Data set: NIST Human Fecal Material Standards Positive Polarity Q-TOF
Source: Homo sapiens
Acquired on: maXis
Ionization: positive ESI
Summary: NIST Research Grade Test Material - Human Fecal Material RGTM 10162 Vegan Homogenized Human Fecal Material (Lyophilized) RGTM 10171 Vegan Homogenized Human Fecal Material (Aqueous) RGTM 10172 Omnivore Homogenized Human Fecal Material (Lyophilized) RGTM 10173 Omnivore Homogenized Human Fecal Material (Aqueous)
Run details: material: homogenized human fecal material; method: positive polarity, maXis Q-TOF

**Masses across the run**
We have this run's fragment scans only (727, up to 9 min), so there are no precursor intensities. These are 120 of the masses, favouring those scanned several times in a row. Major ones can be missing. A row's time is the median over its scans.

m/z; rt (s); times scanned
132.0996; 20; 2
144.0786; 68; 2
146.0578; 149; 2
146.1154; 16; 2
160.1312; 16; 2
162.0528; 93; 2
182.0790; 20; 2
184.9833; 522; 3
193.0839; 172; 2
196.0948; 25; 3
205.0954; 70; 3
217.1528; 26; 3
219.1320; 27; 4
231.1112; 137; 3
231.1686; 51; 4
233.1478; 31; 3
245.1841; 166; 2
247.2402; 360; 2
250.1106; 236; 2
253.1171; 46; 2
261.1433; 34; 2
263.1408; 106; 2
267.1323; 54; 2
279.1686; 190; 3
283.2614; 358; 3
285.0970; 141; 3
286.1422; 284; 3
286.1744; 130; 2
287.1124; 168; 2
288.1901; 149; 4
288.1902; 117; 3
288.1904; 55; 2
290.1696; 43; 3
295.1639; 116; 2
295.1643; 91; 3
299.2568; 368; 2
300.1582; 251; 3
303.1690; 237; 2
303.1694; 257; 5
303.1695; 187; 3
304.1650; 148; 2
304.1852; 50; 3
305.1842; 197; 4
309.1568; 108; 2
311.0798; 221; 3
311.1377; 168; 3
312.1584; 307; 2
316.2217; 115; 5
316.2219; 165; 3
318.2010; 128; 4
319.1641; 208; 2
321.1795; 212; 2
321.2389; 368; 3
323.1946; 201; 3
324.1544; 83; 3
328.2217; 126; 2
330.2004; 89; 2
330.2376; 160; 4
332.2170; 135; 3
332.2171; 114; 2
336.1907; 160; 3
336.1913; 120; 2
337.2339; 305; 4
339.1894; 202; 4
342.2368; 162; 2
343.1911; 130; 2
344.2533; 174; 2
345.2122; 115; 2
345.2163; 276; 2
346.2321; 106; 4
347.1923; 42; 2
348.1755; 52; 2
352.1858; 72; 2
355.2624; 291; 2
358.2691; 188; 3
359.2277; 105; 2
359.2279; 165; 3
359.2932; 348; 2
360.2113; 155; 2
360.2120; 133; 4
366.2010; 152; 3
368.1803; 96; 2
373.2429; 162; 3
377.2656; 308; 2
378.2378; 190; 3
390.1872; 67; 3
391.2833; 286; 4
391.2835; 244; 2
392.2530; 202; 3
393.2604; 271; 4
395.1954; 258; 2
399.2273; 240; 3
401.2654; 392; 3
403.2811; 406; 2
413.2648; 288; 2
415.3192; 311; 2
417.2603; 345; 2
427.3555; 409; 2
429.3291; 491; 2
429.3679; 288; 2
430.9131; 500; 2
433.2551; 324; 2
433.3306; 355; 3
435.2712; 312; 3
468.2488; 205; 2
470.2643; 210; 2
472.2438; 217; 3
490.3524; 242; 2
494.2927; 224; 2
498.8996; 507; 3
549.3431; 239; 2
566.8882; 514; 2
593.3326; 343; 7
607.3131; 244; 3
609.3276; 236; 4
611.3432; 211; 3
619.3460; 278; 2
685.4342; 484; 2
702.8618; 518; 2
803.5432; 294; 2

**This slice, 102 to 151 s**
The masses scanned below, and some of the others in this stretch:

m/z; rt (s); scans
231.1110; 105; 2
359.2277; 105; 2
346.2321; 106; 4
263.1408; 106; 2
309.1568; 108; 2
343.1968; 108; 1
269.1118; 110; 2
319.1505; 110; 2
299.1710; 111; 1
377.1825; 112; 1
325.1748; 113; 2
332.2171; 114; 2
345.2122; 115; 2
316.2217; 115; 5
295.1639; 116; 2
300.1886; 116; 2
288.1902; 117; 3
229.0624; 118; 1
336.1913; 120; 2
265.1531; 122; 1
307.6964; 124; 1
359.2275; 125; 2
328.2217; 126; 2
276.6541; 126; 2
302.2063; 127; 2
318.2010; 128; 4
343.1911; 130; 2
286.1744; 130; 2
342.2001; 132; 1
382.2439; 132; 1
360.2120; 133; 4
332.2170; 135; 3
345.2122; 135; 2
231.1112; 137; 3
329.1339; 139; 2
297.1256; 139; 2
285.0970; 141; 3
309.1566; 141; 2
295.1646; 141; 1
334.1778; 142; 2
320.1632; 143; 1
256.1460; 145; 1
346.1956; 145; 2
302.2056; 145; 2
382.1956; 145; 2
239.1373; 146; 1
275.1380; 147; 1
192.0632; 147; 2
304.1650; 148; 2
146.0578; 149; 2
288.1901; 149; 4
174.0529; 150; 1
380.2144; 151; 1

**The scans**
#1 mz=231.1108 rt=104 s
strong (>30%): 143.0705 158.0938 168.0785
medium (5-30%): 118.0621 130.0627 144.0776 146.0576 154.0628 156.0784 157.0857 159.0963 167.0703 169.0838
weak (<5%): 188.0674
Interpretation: C13H14N2O2, seen as [M+H]+. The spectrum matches Tetrahydroharman-3-carboxylic acid, c1cccc2c3c([nH]c12)C(C)NC(C(=O)O)C3 (MSI level 2).
Assigned peaks: m/z 130.0627 C9H8N+ indolylmethyl (quinolinium); m/z 146.0576 C9H8NO+; m/z 154.0628 C11H8N+; m/z 156.0784 C11H10N+; m/z 158.0938 C11H12N+; m/z 168.0785 C12H10N+; m/z 188.0674 C11H10NO2+

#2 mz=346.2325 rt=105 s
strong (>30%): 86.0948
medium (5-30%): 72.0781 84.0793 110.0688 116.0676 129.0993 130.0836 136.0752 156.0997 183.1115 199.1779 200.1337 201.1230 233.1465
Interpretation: Likely formula C16H31N3O5 ([M+H]+, ion C16H32N3O5+).
Assigned peaks: m/z 84.0793 C5H10N+; m/z 86.0948 C5H12N+; m/z 110.0688 C5H8N3+; m/z 130.0836 C6H12NO2+; m/z 136.0752 C8H10NO+; m/z 156.0997 C8H14NO2+; m/z 183.1115 C9H15N2O2+; m/z 199.1779 C11H23N2O+; m/z 233.1465 C10H21N2O4+

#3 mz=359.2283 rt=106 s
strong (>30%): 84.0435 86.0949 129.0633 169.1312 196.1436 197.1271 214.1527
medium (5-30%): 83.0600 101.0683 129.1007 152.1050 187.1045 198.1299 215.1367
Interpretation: [M+H]+ of C16H30N4O5; a weak lead is Gln-Leu-Val, CC(C)CC(NC(=O)C(N)CCC(N)=O)C(=O)NC(C(=O)O)C(C)C or something close to it.
Structure candidates for C16H30N4O5 [M+H]+, most likely first: Gln-Leu-Val, CC(C)CC(NC(=O)C(N)CCC(N)=O)C(=O)NC(C(=O)O)C(C)C 0.15; Gln-Ile-Val, CCC(C)C(NC(=O)C(N)CCC(N)=O)C(=O)NC(C(=O)O)C(C)C 0.04; other 0.81
Assigned peaks: m/z 83.0600 C4H7N2+; m/z 84.0435 C4H6NO+; m/z 86.0949 C5H12N+; m/z 129.0633 C5H9N2O2+; m/z 129.1007 C6H13N2O+; m/z 152.1050 C9H14NO+; m/z 169.1312 C9H17N2O+; m/z 187.1045 C8H15N2O3+; m/z 197.1271 C10H17N2O2+; m/z 214.1527 C10H20N3O2+; m/z 215.1367 C10H19N2O3+

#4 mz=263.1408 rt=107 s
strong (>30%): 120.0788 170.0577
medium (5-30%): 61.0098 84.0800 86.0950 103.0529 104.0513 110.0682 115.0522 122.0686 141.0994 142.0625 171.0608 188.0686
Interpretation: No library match. No formula scored well. Small ions: 103.0529 C8H7+, 86.0950 C5H12N+, 84.0800 C5H10N+.

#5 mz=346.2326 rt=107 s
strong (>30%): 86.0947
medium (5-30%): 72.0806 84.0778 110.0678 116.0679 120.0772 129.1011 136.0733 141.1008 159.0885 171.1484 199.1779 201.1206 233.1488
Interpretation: Likely formula C16H31N3O5 ([M+H]+, ion C16H32N3O5+). This scan alone may not settle the call.
Assigned peaks: m/z 72.0806 C4H10N+; m/z 86.0947 C5H12N+; m/z 129.1011 C6H13N2O+; m/z 136.0733 C8H10NO+; m/z 141.1008 C7H13N2O+; m/z 171.1484 C9H19N2O+; m/z 199.1779 C11H23N2O+; m/z 201.1206 C9H17N2O3+

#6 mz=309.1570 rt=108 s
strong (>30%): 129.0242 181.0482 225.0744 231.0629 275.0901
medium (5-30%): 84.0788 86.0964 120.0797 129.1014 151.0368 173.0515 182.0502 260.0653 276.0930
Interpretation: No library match. No formula scored well. Small ions: 86.0964 C5H12N+, 84.0788 C5H10N+.

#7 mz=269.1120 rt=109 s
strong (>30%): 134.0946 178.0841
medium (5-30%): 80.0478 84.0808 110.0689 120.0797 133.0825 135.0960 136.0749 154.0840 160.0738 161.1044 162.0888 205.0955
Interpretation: Likely formula C12H16N2O5 ([M+H]+, ion C12H17N2O5+).
Structure candidates for C12H16N2O5 [M+H]+, most likely first: NC(CCCCn1c(C=O)ccc1C(=O)O)C(=O)O (in silico) 0.19; other 0.81
Assigned peaks: m/z 80.0478 C5H6N+; m/z 84.0808 C5H10N+; m/z 134.0946 C9H12N+; m/z 136.0749 C8H10NO+; m/z 154.0840 C8H12NO2+; m/z 160.0738 C10H10NO+; m/z 161.1044 C10H13N2+; m/z 162.0888 C10H12NO+; m/z 178.0841 C10H12NO2+; m/z 205.0955 C11H13N2O2+

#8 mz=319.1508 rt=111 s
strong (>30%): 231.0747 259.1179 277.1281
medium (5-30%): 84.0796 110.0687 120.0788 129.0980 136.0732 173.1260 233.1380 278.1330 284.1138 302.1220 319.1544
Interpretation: Best ion formula, uncertain: C14H19N6O3+.
Assigned peaks: m/z 84.0796 C5H10N+; m/z 136.0732 C8H10NO+; m/z 231.0747 C12H11N2O3+; m/z 233.1380 C12H17N4O+; m/z 259.1179 C13H15N4O2+; m/z 277.1281 C13H17N4O3+; m/z 302.1220 C14H16N5O3+

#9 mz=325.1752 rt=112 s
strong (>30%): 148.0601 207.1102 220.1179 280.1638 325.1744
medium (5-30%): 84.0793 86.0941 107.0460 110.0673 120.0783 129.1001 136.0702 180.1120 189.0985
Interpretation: Best ion formula, uncertain: C16H25N2O5+. This scan alone may not settle the call.
Assigned peaks: m/z 84.0793 C5H10N+; m/z 129.1001 C6H13N2O+; m/z 148.0601 C5H10NO4+; m/z 207.1102 C11H15N2O2+; m/z 325.1744 precursor

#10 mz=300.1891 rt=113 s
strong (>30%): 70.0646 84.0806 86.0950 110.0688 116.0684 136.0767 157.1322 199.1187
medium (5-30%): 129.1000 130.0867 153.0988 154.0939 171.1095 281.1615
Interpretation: Best ion formula, uncertain: C14H26N3O4+. This scan alone may not settle the call.
Structure candidates for C14H25N3O4 [M+H]+, most likely first: Leu-Ala-Pro, CC(C)CC(N)C(=O)NC(C)C(=O)N1CCCC1C(=O)O 0.14; Ala-Ile-Pro, CCC(C)C(NC(=O)C(C)N)C(=O)N1CCCC1C(=O)O 0.09; Ile-Ala-Pro, CCC(C)C(N)C(=O)NC(C)C(=O)N1CCCC1C(=O)O 0.07; Ala-Leu-Pro, CC(C)CC(NC(=O)C(C)N)C(=O)N1CCCC1C(=O)O 0.06; other 0.64
Assigned peaks: m/z 70.0646 C4H8N+; m/z 84.0806 C5H10N+; m/z 86.0950 C5H12N+; m/z 110.0688 C5H8N3+; m/z 116.0684 C5H10NO2+; m/z 129.1000 C6H13N2O+; m/z 157.1322 C8H17N2O+; m/z 171.1095 C8H15N2O2+

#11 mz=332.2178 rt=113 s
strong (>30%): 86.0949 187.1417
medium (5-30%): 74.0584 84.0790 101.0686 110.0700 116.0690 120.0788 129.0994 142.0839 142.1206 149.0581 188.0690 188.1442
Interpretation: Likely formula C15H29N3O5 ([M+H]+, ion C15H30N3O5+).
Structure candidates for C15H29N3O5 [M+H]+, most likely first: Thr-Ile-Val, CCC(C)C(NC(=O)C(N)C(C)O)C(=O)NC(C(=O)O)C(C)C 0.10; Thr-Leu-Val, CC(C)CC(NC(=O)C(N)C(C)O)C(=O)NC(C(=O)O)C(C)C 0.05; other 0.85
Assigned peaks: m/z 74.0584 C3H8NO+; m/z 84.0790 C5H10N+; m/z 86.0949 C5H12N+; m/z 101.0686 C4H9N2O+; m/z 110.0700 C5H8N3+; m/z 116.0690 C5H10NO2+; m/z 142.0839 C7H12NO2+; m/z 142.1206 C8H16NO+; m/z 149.0581 C9H9O2+; m/z 187.1417 C9H19N2O2+

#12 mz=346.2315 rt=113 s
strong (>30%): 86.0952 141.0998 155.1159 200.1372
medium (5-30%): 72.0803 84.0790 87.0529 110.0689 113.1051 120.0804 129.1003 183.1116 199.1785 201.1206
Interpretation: Likely formula C16H31N3O5 ([M+H]+, ion C16H32N3O5+). This scan alone may not settle the call.
Assigned peaks: m/z 72.0803 C4H10N+; m/z 84.0790 C5H10N+; m/z 86.0952 C5H12N+; m/z 110.0689 C5H8N3+; m/z 113.1051 C6H13N2+; m/z 129.1003 C6H13N2O+; m/z 141.0998 C7H13N2O+; m/z 155.1159 C8H15N2O+; m/z 183.1116 C9H15N2O2+; m/z 199.1785 C11H23N2O+; m/z 200.1372 C9H18N3O2+; m/z 201.1206 C9H17N2O3+

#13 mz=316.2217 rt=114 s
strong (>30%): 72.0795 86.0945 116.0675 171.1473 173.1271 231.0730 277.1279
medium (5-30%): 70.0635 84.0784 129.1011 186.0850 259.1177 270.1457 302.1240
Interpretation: Best ion formula, uncertain: C15H30N3O4+.
Assigned peaks: m/z 70.0635 C4H8N+; m/z 72.0795 C4H10N+; m/z 86.0945 C5H12N+; m/z 129.1011 C6H13N2O+; m/z 171.1473 C9H19N2O+; m/z 173.1271 C8H17N2O2+; m/z 186.0850 C7H12N3O3+

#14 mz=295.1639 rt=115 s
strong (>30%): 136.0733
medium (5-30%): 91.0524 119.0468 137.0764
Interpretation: [M+H]+ of C15H22N2O4: H-Tyr-Leu-OH, CC(C)CC(NC(=O)C(N)Cc1ccc(O)cc1)C(=O)O, or an isomer much like it. Class: Carboxylic acids and derivatives.
Structure candidates for C15H22N2O4 [M+H]+, most likely first: H-Tyr-Leu-OH, CC(C)CC(NC(=O)C(N)Cc1ccc(O)cc1)C(=O)O 0.41; H-Tyr-Ile-OH, CCC(C)C(NC(=O)C(N)Cc1ccc(O)cc1)C(=O)O 0.09; other 0.50
Assigned peaks: m/z 91.0524 C7H7+; m/z 119.0468 C8H7O+; m/z 136.0733 C8H10NO+

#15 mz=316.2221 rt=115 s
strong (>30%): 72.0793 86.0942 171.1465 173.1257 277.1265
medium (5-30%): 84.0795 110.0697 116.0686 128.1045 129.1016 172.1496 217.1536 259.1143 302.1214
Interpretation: Likely formula C15H29N3O4 ([M+H]+, ion C15H30N3O4+).
Assigned peaks: m/z 72.0793 C4H10N+; m/z 84.0795 C5H10N+; m/z 86.0942 C5H12N+; m/z 110.0697 C5H8N3+; m/z 116.0686 C5H10NO2+; m/z 128.1045 C7H14NO+; m/z 129.1016 C6H13N2O+; m/z 171.1465 C9H19N2O+; m/z 173.1257 C8H17N2O2+; m/z 217.1536 C10H21N2O3+

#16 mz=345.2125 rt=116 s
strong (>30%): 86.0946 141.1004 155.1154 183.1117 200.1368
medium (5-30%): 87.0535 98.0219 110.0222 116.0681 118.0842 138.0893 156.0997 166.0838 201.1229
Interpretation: Likely formula C15H28N4O5 ([M+H]+, ion C15H29N4O5+).
Structure candidates for C15H28N4O5 [M+H]+, most likely first: Asn-Leu-Val, CC(C)CC(NC(=O)C(N)CC(N)=O)C(=O)NC(C(=O)O)C(C)C 0.15; Asn-Ile-Val, CCC(C)C(NC(=O)C(N)CC(N)=O)C(=O)NC(C(=O)O)C(C)C 0.11; other 0.74
Assigned peaks: m/z 86.0946 C5H12N+; m/z 87.0535 C3H7N2O+; m/z 98.0219 C4H4NO2+; m/z 110.0222 C5H4NO2+; m/z 118.0842 C5H12NO2+; m/z 138.0893 C8H12NO+; m/z 141.1004 C7H13N2O+; m/z 155.1154 C8H15N2O+; m/z 156.0997 C8H14NO2+; m/z 166.0838 C9H12NO2+; m/z 183.1117 C9H15N2O2+; m/z 200.1368 C9H18N3O2+

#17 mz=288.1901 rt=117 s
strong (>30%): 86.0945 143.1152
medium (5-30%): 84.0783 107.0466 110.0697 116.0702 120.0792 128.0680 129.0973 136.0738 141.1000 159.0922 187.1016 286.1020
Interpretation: Likely formula C13H25N3O4 ([M+H]+, ion C13H26N3O4+).
Structure candidates for C13H25N3O4 [M+H]+, most likely first: Gly-Ile-Val, CCC(C)C(NC(=O)CN)C(=O)NC(C(=O)O)C(C)C 0.08; Gly-Leu-Val, CC(C)CC(NC(=O)CN)C(=O)NC(C(=O)O)C(C)C 0.05; Leu-Gly-Val, CC(C)CC(N)C(=O)NCC(=O)NC(C(=O)O)C(C)C 0.04; other 0.83
Assigned peaks: m/z 86.0945 C5H12N+; m/z 110.0697 C5H8N3+; m/z 116.0702 C5H10NO2+; m/z 128.0680 C6H10NO2+; m/z 136.0738 C8H10NO+; m/z 141.1000 C7H13N2O+; m/z 143.1152 C7H15N2O+

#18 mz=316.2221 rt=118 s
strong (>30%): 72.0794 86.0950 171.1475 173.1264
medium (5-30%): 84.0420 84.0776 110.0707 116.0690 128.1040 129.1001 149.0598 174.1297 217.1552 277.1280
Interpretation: Likely formula C15H29N3O4 ([M+H]+, ion C15H30N3O4+).
Assigned peaks: m/z 72.0794 C4H10N+; m/z 86.0950 C5H12N+; m/z 110.0707 C5H8N3+; m/z 116.0690 C5H10NO2+; m/z 129.1001 C6H13N2O+; m/z 171.1475 C9H19N2O+; m/z 173.1264 C8H17N2O2+

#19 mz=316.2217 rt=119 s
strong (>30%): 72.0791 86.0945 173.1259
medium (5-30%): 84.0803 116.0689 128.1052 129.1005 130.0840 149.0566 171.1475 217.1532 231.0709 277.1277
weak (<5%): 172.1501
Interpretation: Likely formula C15H29N3O4 ([M+H]+, ion C15H30N3O4+).
Assigned peaks: m/z 72.0791 C4H10N+; m/z 84.0803 C5H10N+; m/z 86.0945 C5H12N+; m/z 116.0689 C5H10NO2+; m/z 128.1052 C7H14NO+; m/z 129.1005 C6H13N2O+; m/z 130.0840 C6H12NO2+; m/z 171.1475 C9H19N2O+; m/z 173.1259 C8H17N2O2+; m/z 217.1532 C10H21N2O3+

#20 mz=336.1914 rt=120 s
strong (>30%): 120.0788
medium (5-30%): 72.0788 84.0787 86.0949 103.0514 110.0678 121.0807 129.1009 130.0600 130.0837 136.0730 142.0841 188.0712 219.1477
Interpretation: Likely formula C17H25N3O4 ([M+H]+, ion C17H26N3O4+).
Structure candidates for C17H25N3O4 [M+H]+, most likely first: Phe-Ala-Val, CC(NC(=O)C(N)Cc1ccccc1)C(=O)NC(C(=O)O)C(C)C 0.09; CC(=O)NC(Cc1ccccc1)C(=O)NC(CCCCN)C(=O)O 0.03; other 0.88
Assigned peaks: m/z 72.0788 C4H10N+; m/z 84.0787 C5H10N+; m/z 86.0949 C5H12N+; m/z 129.1009 C6H13N2O+; m/z 130.0600 C4H8N3O2+; m/z 130.0837 C6H12NO2+; m/z 136.0730 C8H10NO+; m/z 142.0841 C7H12NO2+; m/z 219.1477 C13H19N2O+

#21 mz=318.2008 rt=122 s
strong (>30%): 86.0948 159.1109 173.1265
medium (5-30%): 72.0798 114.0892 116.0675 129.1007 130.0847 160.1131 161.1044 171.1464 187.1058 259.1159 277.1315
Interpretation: Likely formula C14H27N3O5 ([M+H]+, ion C14H28N3O5+). Class: Carboxylic acids and derivatives.
Structure candidates for C14H27N3O5 [M+H]+, most likely first: Ser-Val-Leu, CC(C)CC(NC(=O)C(NC(=O)C(N)CO)C(C)C)C(=O)O 0.08; Ser-Val-Ile, CCC(C)C(NC(=O)C(NC(=O)C(N)CO)C(C)C)C(=O)O 0.05; Ser-Leu-Val, CC(C)CC(NC(=O)C(N)CO)C(=O)NC(C(=O)O)C(C)C 0.03; other 0.84
Assigned peaks: m/z 72.0798 C4H10N+; m/z 86.0948 C5H12N+; m/z 114.0892 C6H12NO+; m/z 129.1007 C6H13N2O+; m/z 130.0847 C6H12NO2+; m/z 159.1109 C7H15N2O2+; m/z 161.1044 C10H13N2+; m/z 171.1464 C9H19N2O+; m/z 173.1265 C8H17N2O2+; m/z 187.1058 C8H15N2O3+

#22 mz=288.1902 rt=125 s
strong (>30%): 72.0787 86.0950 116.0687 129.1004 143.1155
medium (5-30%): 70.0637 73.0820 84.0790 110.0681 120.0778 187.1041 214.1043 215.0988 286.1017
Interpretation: Likely formula C13H25N3O4 ([M+H]+, ion C13H26N3O4+).
Structure candidates for C13H25N3O4 [M+H]+, most likely first: Gly-Ile-Val, CCC(C)C(NC(=O)CN)C(=O)NC(C(=O)O)C(C)C 0.07; Gly-Val-Ile, CCC(C)C(NC(=O)C(NC(=O)CN)C(C)C)C(=O)O 0.06; other 0.87
Assigned peaks: m/z 70.0637 C4H8N+; m/z 72.0787 C4H10N+; m/z 84.0790 C5H10N+; m/z 86.0950 C5H12N+; m/z 116.0687 C5H10NO2+; m/z 129.1004 C6H13N2O+; m/z 143.1155 C7H15N2O+; m/z 187.1041 C8H15N2O3+; m/z 214.1043 C10H16NO4+; m/z 215.0988 C9H15N2O4+

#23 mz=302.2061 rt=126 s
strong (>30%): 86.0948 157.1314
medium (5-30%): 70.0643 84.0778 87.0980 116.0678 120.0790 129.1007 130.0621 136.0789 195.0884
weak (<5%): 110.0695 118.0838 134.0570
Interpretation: Likely formula C14H27N3O4 ([M+H]+, ion C14H28N3O4+).
Structure candidates for C14H27N3O4 [M+H]+, most likely first: Ala-Leu-Val, CC(C)CC(NC(=O)C(C)N)C(=O)NC(C(=O)O)C(C)C 0.12; Ala-Ile-Val, CCC(C)C(NC(=O)C(C)N)C(=O)NC(C(=O)O)C(C)C 0.11; Leu-Ala-Val, CC(C)CC(N)C(=O)NC(C)C(=O)NC(C(=O)O)C(C)C 0.03; other 0.74
Assigned peaks: m/z 70.0643 C4H8N+; m/z 86.0948 C5H12N+; m/z 110.0695 C5H8N3+; m/z 118.0838 C5H12NO2+; m/z 129.1007 C6H13N2O+; m/z 157.1314 C8H17N2O+

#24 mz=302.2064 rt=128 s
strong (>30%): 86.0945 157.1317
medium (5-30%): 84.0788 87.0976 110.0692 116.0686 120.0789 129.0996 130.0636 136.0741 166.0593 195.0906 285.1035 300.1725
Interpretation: Likely formula C14H27N3O4 ([M+H]+, ion C14H28N3O4+).
Structure candidates for C14H27N3O4 [M+H]+, most likely first: Ala-Leu-Val, CC(C)CC(NC(=O)C(C)N)C(=O)NC(C(=O)O)C(C)C 0.12; Ala-Ile-Val, CCC(C)C(NC(=O)C(C)N)C(=O)NC(C(=O)O)C(C)C 0.11; Leu-Ala-Val, CC(C)CC(N)C(=O)NC(C)C(=O)NC(C(=O)O)C(C)C 0.03; other 0.74
Assigned peaks: m/z 84.0788 C5H10N+; m/z 86.0945 C5H12N+; m/z 110.0692 C5H8N3+; m/z 116.0686 C5H10NO2+; m/z 129.0996 C6H13N2O+; m/z 130.0636 C9H8N+; m/z 136.0741 C8H10NO+; m/z 157.1317 C8H17N2O+; m/z 166.0593 C7H8N3O2+

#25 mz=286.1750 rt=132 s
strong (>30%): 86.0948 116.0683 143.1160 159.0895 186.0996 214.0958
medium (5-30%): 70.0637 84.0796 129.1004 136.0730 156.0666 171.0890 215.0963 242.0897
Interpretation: Likely formula C13H23N3O4 ([M+H]+, ion C13H24N3O4+). This scan alone may not settle the call.
Assigned peaks: m/z 70.0637 C4H8N+; m/z 84.0796 C5H10N+; m/z 86.0948 C5H12N+; m/z 116.0683 C5H10NO2+; m/z 129.1004 C6H13N2O+; m/z 136.0730 C8H10NO+; m/z 143.1160 C7H15N2O+; m/z 159.0895 C10H11N2+; m/z 171.0890 C11H11N2+; m/z 186.0996 C11H12N3+

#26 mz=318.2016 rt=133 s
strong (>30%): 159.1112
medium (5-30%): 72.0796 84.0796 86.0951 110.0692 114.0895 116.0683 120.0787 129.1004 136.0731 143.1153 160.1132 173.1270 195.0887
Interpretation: Likely formula C14H27N3O5 ([M+H]+, ion C14H28N3O5+). This scan alone may not settle the call.
Structure candidates for C14H27N3O5 [M+H]+, most likely first: Ser-Val-Ile, CCC(C)C(NC(=O)C(NC(=O)C(N)CO)C(C)C)C(=O)O 0.06; Ser-Ile-Val, CCC(C)C(NC(=O)C(N)CO)C(=O)NC(C(=O)O)C(C)C 0.06; Leu-Ser-Val, CC(C)CC(N)C(=O)NC(CO)C(=O)NC(C(=O)O)C(C)C 0.05; Ser-Leu-Val, CC(C)CC(NC(=O)C(N)CO)C(=O)NC(C(=O)O)C(C)C 0.04; Ser-Val-Leu, CC(C)CC(NC(=O)C(NC(=O)C(N)CO)C(C)C)C(=O)O 0.04; other 0.75
Assigned peaks: m/z 72.0796 C4H10N+; m/z 84.0796 C5H10N+; m/z 86.0951 C5H12N+; m/z 110.0692 C5H8N3+; m/z 114.0895 C6H12NO+; m/z 116.0683 C5H10NO2+; m/z 129.1004 C6H13N2O+; m/z 136.0731 C8H10NO+; m/z 143.1153 C7H15N2O+; m/z 159.1112 C7H15N2O2+; m/z 173.1270 C8H17N2O2+

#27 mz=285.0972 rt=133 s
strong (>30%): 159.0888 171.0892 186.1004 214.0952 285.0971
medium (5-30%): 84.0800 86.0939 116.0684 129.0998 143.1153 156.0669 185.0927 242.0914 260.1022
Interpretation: Best ion formula, uncertain: C14H13N4O3+.
Assigned peaks: m/z 159.0888 C10H11N2+; m/z 171.0892 C11H11N2+; m/z 186.1004 C11H12N3+; m/z 214.0952 C12H12N3O+; m/z 242.0914 C13H12N3O2+; m/z 285.0971 precursor

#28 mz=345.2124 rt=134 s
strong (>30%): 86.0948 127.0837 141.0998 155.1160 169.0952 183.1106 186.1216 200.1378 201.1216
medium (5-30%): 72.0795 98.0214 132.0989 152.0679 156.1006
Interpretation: Likely formula C15H28N4O5 ([M+H]+, ion C15H29N4O5+).
Structure candidates for C15H28N4O5 [M+H]+, most likely first: Asn-Val-Leu, CC(C)CC(NC(=O)C(NC(=O)C(N)CC(N)=O)C(C)C)C(=O)O 0.19; Asn-Val-Ile, CCC(C)C(NC(=O)C(NC(=O)C(N)CC(N)=O)C(C)C)C(=O)O 0.05; other 0.76
Assigned peaks: m/z 72.0795 C4H10N+; m/z 86.0948 C5H12N+; m/z 141.0998 C7H13N2O+; m/z 152.0679 C8H10NO2+; m/z 155.1160 C8H15N2O+; m/z 156.1006 C8H14NO2+; m/z 169.0952 C8H13N2O2+; m/z 183.1106 C9H15N2O2+; m/z 186.1216 C8H16N3O2+; m/z 200.1378 C9H18N3O2+; m/z 201.1216 C9H17N2O3+

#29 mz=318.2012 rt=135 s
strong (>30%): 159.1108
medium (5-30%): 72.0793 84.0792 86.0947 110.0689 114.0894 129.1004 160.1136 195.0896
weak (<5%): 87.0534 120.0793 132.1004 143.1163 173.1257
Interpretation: Likely formula C14H27N3O5 ([M+H]+, ion C14H28N3O5+). Class: Carboxylic acids and derivatives.
Structure candidates for C14H27N3O5 [M+H]+, most likely first: Ser-Val-Leu, CC(C)CC(NC(=O)C(NC(=O)C(N)CO)C(C)C)C(=O)O 0.14; Ser-Val-Ile, CCC(C)C(NC(=O)C(NC(=O)C(N)CO)C(C)C)C(=O)O 0.07; other 0.79
Assigned peaks: m/z 72.0793 C4H10N+; m/z 84.0792 C5H10N+; m/z 86.0947 C5H12N+; m/z 110.0689 C5H8N3+; m/z 114.0894 C6H12NO+; m/z 129.1004 C6H13N2O+; m/z 159.1108 C7H15N2O2+

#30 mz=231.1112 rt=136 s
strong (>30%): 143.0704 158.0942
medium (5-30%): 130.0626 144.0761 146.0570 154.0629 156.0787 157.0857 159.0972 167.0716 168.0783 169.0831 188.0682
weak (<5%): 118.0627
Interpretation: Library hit: Tetrahydroharman-3-carboxylic acid; C13H14N2O2; [M+H]+; CC1NC(C(=O)O)Cc2c1[nH]c1ccccc21.
Assigned peaks: m/z 118.0627 C8H8N+; m/z 130.0626 C9H8N+ indolylmethyl (quinolinium); m/z 154.0629 C11H8N+; m/z 156.0787 C11H10N+; m/z 158.0942 C11H12N+; m/z 168.0783 C12H10N+; m/z 188.0682 C11H10NO2+

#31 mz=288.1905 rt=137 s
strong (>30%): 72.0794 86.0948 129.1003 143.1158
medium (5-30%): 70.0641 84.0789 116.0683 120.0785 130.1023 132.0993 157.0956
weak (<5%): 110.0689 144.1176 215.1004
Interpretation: Likely formula C13H25N3O4 ([M+H]+, ion C13H26N3O4+).
Structure candidates for C13H25N3O4 [M+H]+, most likely first: Gly-Ile-Val, CCC(C)C(NC(=O)CN)C(=O)NC(C(=O)O)C(C)C 0.07; Gly-Val-Ile, CCC(C)C(NC(=O)C(NC(=O)CN)C(C)C)C(=O)O 0.06; other 0.87
Assigned peaks: m/z 70.0641 C4H8N+; m/z 72.0794 C4H10N+; m/z 84.0789 C5H10N+; m/z 86.0948 C5H12N+; m/z 116.0683 C5H10NO2+; m/z 129.1003 C6H13N2O+; m/z 132.0993 C6H14NO2+; m/z 143.1158 C7H15N2O+; m/z 157.0956 C7H13N2O2+

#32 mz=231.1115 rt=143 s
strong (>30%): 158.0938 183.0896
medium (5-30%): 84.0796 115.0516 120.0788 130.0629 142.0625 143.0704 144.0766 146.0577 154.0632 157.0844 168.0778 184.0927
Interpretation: Composition C13H15N2O2+; not identified further.
Assigned peaks: m/z 84.0796 C5H10N+; m/z 115.0516 C9H7+; m/z 130.0629 C9H8N+; m/z 142.0625 C10H8N+; m/z 146.0577 C9H8NO+; m/z 154.0632 C11H8N+; m/z 158.0938 C11H12N+; m/z 168.0778 C12H10N+; m/z 183.0896 C12H11N2+

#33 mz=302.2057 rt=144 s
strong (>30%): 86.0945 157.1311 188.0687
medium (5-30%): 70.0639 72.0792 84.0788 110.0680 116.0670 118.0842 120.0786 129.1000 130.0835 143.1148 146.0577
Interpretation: Likely formula C14H27N3O4 ([M+H]+, ion C14H28N3O4+).
Structure candidates for C14H27N3O4 [M+H]+, most likely first: Ala-Ile-Val, CCC(C)C(NC(=O)C(C)N)C(=O)NC(C(=O)O)C(C)C 0.10; Ala-Leu-Val, CC(C)CC(NC(=O)C(C)N)C(=O)NC(C(=O)O)C(C)C 0.05; other 0.85
Assigned peaks: m/z 70.0639 C4H8N+; m/z 72.0792 C4H10N+; m/z 84.0788 C5H10N+; m/z 86.0945 C5H12N+; m/z 118.0842 C5H12NO2+; m/z 129.1000 C6H13N2O+; m/z 130.0835 C6H12NO2+; m/z 146.0577 C9H8NO+; m/z 157.1311 C8H17N2O+

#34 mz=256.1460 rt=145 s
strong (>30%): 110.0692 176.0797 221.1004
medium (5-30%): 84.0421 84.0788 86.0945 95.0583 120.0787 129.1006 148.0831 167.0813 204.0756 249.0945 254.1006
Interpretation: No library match. No formula scored well. Small ions: 86.0945 C5H12N+, 84.0788 C5H10N+. Possible markers: 86.0945 (leucine or isoleucine immonium).

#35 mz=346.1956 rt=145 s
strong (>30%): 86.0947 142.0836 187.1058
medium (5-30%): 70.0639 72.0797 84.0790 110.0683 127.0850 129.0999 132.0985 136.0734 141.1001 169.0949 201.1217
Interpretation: Likely formula C15H27N3O6 ([M+H]+, ion C15H28N3O6+).
Assigned peaks: m/z 70.0639 C4H8N+; m/z 72.0797 C4H10N+; m/z 84.0790 C5H10N+; m/z 86.0947 C5H12N+; m/z 127.0850 C6H11N2O+; m/z 129.0999 C6H13N2O+; m/z 136.0734 C8H10NO+; m/z 141.1001 C7H13N2O+; m/z 142.0836 C7H12NO2+; m/z 169.0949 C8H13N2O2+; m/z 187.1058 C8H15N2O3+; m/z 201.1217 C9H17N2O3+

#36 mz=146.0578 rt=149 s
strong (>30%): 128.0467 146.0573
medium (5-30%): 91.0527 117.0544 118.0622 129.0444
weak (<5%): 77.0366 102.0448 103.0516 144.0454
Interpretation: Composition C9H8NO+; not identified further.
Assigned peaks: m/z 91.0527 C7H7+; m/z 128.0467 C9H6N+; m/z 146.0573 precursor

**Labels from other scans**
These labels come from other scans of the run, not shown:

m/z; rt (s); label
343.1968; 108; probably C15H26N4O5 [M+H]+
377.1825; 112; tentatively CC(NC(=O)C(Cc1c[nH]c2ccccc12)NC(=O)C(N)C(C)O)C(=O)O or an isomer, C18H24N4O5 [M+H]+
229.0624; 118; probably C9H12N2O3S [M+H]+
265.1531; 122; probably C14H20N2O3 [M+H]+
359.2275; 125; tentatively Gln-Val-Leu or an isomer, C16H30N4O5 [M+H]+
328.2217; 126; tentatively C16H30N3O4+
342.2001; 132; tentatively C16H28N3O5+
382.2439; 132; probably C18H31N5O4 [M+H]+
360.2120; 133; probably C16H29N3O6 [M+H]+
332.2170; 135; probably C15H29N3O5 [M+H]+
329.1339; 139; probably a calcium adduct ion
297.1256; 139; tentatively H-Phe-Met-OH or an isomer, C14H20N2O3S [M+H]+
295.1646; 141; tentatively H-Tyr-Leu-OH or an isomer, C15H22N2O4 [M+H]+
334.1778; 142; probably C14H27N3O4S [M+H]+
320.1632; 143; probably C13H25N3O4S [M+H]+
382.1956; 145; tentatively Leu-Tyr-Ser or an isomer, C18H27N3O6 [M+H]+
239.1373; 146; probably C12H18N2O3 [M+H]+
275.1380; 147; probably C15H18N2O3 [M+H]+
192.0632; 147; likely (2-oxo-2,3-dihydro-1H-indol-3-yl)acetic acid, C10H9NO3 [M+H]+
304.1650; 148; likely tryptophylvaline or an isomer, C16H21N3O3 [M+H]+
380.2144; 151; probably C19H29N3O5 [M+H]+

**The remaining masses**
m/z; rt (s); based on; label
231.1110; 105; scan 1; putatively Tetrahydroharman-3-carboxylic acid, C13H14N2O2 [M+H]+
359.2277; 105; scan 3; tentatively Gln-Leu-Val or an isomer, C16H30N4O5 [M+H]+
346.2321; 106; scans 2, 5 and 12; probably C16H31N3O5 [M+H]+
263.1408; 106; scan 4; unknown
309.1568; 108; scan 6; unknown
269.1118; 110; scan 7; probably C12H16N2O5 [M+H]+
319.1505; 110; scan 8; tentatively C14H19N6O3+
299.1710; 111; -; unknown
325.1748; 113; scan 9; tentatively C16H25N2O5+
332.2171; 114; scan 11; probably C15H29N3O5 [M+H]+
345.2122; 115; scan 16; probably C15H28N4O5 [M+H]+
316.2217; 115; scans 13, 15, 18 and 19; probably C15H29N3O4 [M+H]+
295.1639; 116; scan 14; H-Tyr-Leu-OH or an isomer, C15H22N2O4 [M+H]+
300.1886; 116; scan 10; tentatively C14H26N3O4+
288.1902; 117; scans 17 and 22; probably C13H25N3O4 [M+H]+
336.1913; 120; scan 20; probably C17H25N3O4 [M+H]+
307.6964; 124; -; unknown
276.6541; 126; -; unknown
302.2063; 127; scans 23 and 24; probably C14H27N3O4 [M+H]+
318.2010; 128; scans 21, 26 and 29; probably C14H27N3O5 [M+H]+
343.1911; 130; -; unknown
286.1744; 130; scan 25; probably C13H23N3O4 [M+H]+
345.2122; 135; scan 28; probably C15H28N4O5 [M+H]+
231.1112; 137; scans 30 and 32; putatively Tetrahydroharman-3-carboxylic acid, C13H14N2O2 [M+H]+
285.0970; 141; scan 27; tentatively C14H13N4O3+
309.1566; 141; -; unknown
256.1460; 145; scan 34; unknown
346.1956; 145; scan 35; probably C15H27N3O6 [M+H]+
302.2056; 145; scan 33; probably C14H27N3O4 [M+H]+
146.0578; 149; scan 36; C9H8NO+
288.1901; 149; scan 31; probably C13H25N3O4 [M+H]+
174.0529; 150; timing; probably [M+H-H2O]+ of the molecule that gives 192.0632 (likely (2-oxo-2,3-dihydro-1H-indol-3-yl)acetic acid)

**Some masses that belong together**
- At 147 s, 2 masses probably come from one molecule, likely (2-oxo-2,3-dihydro-1H-indol-3-yl)acetic acid (C10H9NO3): 192.0632 [M+H]+ and 174.0529 [M+H-H2O]+.